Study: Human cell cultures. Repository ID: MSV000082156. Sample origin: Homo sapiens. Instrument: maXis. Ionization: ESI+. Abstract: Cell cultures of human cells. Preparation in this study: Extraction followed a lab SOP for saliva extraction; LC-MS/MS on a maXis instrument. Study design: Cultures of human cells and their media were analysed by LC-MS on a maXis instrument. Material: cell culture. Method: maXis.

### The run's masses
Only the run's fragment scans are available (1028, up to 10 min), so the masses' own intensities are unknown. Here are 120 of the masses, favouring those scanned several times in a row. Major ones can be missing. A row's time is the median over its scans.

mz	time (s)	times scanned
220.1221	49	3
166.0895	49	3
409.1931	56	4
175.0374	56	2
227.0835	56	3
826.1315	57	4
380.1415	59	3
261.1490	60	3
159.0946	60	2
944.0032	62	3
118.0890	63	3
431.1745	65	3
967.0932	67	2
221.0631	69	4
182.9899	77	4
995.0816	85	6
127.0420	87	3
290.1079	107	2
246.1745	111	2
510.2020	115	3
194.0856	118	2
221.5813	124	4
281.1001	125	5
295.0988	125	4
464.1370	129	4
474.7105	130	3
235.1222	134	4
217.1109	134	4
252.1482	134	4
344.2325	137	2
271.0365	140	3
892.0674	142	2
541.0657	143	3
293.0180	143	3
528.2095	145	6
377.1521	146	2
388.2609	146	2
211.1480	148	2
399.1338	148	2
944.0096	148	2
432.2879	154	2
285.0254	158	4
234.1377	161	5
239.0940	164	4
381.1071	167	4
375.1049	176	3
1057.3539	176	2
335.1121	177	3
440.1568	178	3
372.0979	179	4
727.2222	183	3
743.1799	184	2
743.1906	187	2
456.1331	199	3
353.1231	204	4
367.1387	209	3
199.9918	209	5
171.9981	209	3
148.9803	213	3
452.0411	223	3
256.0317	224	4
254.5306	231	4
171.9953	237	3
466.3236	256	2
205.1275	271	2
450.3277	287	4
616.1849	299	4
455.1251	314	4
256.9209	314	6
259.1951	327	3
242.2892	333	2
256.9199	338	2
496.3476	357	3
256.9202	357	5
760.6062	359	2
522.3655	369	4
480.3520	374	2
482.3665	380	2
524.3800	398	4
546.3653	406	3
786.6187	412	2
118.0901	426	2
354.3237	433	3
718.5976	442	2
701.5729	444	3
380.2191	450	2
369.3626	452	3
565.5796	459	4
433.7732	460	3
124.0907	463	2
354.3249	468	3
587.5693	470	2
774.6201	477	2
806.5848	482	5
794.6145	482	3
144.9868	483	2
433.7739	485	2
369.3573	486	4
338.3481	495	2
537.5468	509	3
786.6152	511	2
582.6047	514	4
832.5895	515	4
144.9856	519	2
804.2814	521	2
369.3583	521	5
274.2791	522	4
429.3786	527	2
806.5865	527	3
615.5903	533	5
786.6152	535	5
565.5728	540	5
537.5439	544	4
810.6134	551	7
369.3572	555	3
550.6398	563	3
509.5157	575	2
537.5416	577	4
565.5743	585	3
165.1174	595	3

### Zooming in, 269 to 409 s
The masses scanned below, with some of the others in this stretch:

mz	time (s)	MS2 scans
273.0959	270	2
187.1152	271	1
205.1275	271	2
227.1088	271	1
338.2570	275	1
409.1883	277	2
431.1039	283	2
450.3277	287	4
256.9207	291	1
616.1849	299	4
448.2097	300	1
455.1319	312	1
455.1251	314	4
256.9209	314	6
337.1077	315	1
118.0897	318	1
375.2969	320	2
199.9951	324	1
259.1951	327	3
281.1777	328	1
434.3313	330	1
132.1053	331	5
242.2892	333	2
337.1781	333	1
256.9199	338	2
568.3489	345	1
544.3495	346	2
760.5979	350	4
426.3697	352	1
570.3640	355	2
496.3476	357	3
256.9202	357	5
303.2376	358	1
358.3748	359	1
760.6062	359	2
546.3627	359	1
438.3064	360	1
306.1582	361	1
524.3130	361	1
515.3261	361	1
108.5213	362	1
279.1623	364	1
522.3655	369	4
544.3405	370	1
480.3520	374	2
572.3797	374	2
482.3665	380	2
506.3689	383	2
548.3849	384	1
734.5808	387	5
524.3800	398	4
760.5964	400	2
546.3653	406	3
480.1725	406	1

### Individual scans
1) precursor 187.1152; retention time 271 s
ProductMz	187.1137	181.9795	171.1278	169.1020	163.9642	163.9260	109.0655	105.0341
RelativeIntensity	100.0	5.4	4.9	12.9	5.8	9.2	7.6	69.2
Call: Ion formula probably C13H15O+. A better scan would help confirm this. (p = 0.83).
Annotated peaks: 187.1137 = precursor; 169.1020 = C13H13+ (loss of H2O); 109.0655 = C7H9O+ (loss of C6H6); 105.0341 = C7H5O+ (loss of C6H10)

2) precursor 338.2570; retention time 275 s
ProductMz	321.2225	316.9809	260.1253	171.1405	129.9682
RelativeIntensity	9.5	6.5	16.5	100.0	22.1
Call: Formula candidates: C16H36NO6+, score 0.12. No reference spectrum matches.

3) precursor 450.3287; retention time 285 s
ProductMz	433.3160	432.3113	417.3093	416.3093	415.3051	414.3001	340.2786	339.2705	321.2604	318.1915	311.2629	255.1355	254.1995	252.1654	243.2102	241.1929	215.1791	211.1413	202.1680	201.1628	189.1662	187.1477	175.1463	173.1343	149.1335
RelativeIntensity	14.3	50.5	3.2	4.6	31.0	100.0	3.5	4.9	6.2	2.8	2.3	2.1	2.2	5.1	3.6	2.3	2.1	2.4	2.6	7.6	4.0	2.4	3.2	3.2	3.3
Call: [M+H]+ of C26H43NO5: Glycoursodeoxycholic acid, CC(CCC(=O)NCC(=O)O)C1CCC2C3C(O)CC4CC(O)CCC4(C)C3CCC12C, or an isomer much like it. (p = 0.97).
Annotated peaks: 432.3113 = C26H42NO4+ (loss of H2O); 414.3001 = C26H40NO3+ (loss of 2 H2O); 339.2705 = C24H35O+; 321.2604 = C24H33+; 201.1628 = C15H21+; 189.1662 = C14H21+

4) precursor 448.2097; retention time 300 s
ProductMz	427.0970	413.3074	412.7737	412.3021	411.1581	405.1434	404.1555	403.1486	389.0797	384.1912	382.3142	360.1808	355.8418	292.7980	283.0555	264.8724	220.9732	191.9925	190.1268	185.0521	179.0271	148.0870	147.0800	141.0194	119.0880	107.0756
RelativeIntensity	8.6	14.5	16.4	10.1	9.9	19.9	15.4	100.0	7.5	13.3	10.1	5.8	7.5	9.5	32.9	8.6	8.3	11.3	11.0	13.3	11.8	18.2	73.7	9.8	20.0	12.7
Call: Neutral losses: C2H7N to 403.1486, CH2O2 + H2O to 384.1912. No formula scored well. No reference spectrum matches.

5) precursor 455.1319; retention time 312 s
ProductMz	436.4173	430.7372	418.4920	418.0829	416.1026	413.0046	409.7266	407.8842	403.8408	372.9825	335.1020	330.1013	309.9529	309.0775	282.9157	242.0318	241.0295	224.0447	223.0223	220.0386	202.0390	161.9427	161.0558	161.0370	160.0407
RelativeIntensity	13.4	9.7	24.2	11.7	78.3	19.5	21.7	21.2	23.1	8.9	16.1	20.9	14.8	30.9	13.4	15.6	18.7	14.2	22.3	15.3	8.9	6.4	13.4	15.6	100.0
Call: Ion formula probably C23H23N2O6S+. (p = 0.56).
Annotated peaks: 335.1020 = C19H15N2O4+ (loss of C4H8O2S); 202.0390 = C4H12NO6S+; 161.0558 = C5H9N2O4+; 160.0407 = C9H6NO2+
Possible structures for C23H22N2O6S [M+H]+ (probability): Carfecillin, CC1(C)SC2C(NC(=O)C(C(=O)Oc3ccccc3)c3ccccc3)C(=O)N2C1C(=O)O (0.46); none of these (0.54)

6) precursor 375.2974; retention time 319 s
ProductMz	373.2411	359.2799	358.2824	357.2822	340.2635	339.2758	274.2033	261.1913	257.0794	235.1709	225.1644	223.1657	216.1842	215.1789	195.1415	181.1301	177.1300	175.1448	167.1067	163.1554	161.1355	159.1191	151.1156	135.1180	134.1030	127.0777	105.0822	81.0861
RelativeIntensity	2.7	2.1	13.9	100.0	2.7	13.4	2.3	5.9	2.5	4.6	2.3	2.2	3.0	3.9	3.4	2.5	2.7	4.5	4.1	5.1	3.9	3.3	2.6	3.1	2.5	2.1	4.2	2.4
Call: Neutral losses: 2 H2O to 339.2758. By mass alone: 163.1554 C6H19N4O+. Formula candidates: C21H43O3S+, score 0.11. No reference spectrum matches.

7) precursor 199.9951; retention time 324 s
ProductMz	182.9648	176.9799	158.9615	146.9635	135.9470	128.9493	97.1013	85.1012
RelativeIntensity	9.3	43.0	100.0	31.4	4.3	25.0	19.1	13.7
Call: No formula scored well. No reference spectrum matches.

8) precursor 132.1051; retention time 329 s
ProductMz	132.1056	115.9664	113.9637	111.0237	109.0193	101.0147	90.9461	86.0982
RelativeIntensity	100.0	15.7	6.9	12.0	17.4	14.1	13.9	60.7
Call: Neutral losses: CH2O2 to 86.0982. By mass alone: 86.0982 C5H12N+. Often a marker: 86.0982 (leucine or isoleucine immonium); isomers are possible. No formula scored well. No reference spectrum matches.

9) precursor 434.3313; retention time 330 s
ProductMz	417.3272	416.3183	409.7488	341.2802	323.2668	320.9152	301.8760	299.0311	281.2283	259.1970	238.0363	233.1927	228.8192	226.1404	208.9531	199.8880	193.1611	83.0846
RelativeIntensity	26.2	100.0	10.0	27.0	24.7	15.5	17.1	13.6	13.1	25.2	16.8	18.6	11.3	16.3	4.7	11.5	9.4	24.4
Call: Likely formula C26H43NO4 ([M+H]+, ion C26H44NO4+). (p = 0.80).
Annotated peaks: 416.3183 = C26H42NO3+ (loss of H2O); 233.1927 = C16H25O+; 193.1611 = C13H21O+; 83.0846 = C6H11+
Possible structures for C26H43NO4 [M+H]+ (probability): Glycolithocholic acid, CC(CCC(=O)NCC(=O)O)C1CCC2C3CCC4CC(O)CCC4(C)C3CCC12C (0.15); none of these (0.85)

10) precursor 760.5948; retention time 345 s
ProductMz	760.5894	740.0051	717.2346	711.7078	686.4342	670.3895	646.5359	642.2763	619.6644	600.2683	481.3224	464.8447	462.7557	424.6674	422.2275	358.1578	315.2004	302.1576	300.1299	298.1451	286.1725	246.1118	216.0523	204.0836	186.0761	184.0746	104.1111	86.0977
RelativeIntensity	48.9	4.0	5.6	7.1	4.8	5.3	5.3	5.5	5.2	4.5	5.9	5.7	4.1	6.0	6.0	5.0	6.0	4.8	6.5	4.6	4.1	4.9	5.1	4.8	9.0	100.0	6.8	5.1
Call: PC 34:1, C42H82NO8P, [M+H]+; phosphatidylcholine by its class-specific fragments. Only the total of carbons and double bonds is known.
Annotated peaks: 760.5894 = precursor; 646.5359 = C40H73NO3P+; 422.2275 = C19H37NO7P+; 204.0836 = C15H10N+; 86.0977 = C5H12N+

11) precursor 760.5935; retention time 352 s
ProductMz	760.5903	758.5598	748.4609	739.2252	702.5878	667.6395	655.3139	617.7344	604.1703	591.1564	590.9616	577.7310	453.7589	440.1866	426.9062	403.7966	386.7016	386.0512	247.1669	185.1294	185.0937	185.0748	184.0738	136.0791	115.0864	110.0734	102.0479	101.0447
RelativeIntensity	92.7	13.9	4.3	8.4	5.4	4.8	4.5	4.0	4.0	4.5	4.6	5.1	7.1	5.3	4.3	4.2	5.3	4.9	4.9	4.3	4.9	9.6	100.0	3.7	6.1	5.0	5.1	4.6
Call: [M+H]+ of PC 34:1, C42H82NO8P (rule-based lipid annotation).
Annotated peaks: 760.5903 = precursor; 185.0937 = C6H18O4P+; 184.0738 = C5H15NO4P+

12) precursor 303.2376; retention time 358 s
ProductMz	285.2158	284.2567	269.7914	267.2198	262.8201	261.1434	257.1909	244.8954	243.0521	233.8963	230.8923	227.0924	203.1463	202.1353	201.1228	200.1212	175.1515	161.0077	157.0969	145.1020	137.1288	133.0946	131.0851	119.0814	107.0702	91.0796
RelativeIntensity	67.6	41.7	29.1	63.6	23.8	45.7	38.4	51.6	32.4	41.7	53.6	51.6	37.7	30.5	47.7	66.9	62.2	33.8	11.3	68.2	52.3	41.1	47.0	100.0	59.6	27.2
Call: Ion formula probably C20H31O2+. A better scan would help confirm this. Some main peaks are unassigned, so the spectrum may be mixed.

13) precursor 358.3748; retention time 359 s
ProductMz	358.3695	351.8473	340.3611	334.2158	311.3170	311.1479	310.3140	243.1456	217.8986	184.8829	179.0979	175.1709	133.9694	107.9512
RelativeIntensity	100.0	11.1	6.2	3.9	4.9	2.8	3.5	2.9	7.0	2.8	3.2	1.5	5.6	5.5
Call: Ion formula probably C22H48NO2+. A better scan would help confirm this.

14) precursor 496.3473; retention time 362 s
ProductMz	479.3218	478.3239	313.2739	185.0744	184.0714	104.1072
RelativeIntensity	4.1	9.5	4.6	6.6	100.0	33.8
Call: Ion formula C24H51NO7P+; adduct and structure open.

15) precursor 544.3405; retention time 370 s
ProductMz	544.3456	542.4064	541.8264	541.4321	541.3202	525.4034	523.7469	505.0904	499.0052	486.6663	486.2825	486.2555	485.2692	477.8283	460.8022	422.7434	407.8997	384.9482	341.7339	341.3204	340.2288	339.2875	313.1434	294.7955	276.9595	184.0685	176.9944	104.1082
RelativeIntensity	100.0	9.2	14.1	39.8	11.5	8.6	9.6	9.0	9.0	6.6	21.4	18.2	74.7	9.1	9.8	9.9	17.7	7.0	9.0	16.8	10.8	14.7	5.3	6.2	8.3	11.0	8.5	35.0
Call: Ion formula probably C26H52NNaO7P+.

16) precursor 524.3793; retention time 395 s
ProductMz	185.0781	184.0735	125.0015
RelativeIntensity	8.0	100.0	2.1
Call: Ion formula C26H55NO7P+; adduct and structure open. (p = 1.00).
Annotated peaks: 184.0735 = C5H15NO4P+

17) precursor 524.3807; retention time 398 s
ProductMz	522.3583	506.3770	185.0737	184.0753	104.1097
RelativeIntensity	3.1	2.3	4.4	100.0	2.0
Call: Ion formula C26H55NO7P+; adduct and structure open. (p = 1.00)

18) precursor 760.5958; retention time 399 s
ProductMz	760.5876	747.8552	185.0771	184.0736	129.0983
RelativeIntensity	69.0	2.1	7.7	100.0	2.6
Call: A weak lead: PC 34:1, C42H82NO8P, [M+H]+. A better scan would help confirm this. (p = 0.67).
Annotated peaks: 760.5876 = precursor; 184.0736 = C5H15NO4P+

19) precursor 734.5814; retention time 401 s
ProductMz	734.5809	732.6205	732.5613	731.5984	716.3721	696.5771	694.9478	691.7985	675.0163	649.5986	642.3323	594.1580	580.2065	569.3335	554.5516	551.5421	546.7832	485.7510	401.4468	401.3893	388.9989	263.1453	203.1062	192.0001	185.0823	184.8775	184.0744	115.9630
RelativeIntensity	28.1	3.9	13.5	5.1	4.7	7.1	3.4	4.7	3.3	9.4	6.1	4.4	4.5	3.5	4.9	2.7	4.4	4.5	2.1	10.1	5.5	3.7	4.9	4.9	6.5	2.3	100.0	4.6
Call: Likely formula C40H80NO8P ([M+H]+, ion C40H81NO8P+). (p = 0.70).
Annotated peaks: 734.5809 = precursor; 554.5516 = C35H72NO3+ (loss of C5H9O5P); 203.1062 = C13H15O2+; 185.0823 = C9H13O4+

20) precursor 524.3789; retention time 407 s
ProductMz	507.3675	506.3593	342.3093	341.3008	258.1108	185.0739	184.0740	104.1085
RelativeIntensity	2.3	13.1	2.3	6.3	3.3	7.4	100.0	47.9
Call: Ion formula C26H55NO7P+; adduct and structure open. (p = 0.95). Likely class: Glycerophospholipids. A better scan would help confirm this.
Annotated peaks: 506.3593 = C26H53NO6P+ (loss of H2O); 184.0740 = C5H15NO4P+; 104.1085 = C5H14NO+

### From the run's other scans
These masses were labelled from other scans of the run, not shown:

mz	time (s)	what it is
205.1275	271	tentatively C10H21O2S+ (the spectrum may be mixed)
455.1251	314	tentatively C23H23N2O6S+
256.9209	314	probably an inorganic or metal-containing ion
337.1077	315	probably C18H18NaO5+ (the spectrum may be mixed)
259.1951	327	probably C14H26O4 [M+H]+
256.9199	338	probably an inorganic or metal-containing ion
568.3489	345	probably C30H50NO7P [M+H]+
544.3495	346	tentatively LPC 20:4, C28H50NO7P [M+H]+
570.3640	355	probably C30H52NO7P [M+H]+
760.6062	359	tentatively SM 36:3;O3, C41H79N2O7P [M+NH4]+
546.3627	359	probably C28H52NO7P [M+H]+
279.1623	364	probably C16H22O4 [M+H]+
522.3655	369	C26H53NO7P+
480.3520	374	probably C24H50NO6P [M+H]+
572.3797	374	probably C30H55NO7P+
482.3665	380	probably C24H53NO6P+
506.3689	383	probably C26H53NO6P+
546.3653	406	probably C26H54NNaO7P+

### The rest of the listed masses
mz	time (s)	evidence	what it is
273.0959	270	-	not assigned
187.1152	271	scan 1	tentatively C13H15O+
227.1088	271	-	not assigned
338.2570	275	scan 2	not assigned
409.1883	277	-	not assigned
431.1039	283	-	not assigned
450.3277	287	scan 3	Glycoursodeoxycholic acid or an isomer, C26H43NO5 [M+H]+
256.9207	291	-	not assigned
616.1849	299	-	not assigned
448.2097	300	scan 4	not assigned
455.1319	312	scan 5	tentatively C23H23N2O6S+
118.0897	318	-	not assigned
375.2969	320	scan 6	not assigned
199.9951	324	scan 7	not assigned
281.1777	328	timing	probably [M+Na]+ of the molecule that gives 259.1951 (C14H26O4)
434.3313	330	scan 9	probably C26H43NO4 [M+H]+
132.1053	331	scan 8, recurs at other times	not assigned (perhaps background, or a peak's tail)
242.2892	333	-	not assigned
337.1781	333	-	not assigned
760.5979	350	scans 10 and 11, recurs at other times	PC 34:1, C42H82NO8P [M+H]+ (perhaps background, or a peak's tail)
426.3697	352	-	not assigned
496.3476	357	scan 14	probably C24H51NO7P+
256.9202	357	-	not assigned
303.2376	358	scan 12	tentatively C20H31O2+ (the spectrum may be mixed)
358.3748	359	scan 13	tentatively C22H48NO2+
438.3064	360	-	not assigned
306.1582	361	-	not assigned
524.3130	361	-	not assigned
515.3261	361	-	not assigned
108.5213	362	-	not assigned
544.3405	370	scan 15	tentatively C26H52NNaO7P+
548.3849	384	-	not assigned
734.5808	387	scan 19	probably C40H80NO8P [M+H]+
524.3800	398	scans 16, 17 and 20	C26H55NO7P+
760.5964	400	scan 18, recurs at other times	tentatively PC 34:1, C42H82NO8P [M+H]+ (perhaps background, or a peak's tail)
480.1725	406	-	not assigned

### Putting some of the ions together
- At 327 s, 2 masses probably come from one molecule, C14H26O4: 259.1951 [M+H]+ and 281.1777 [M+Na]+.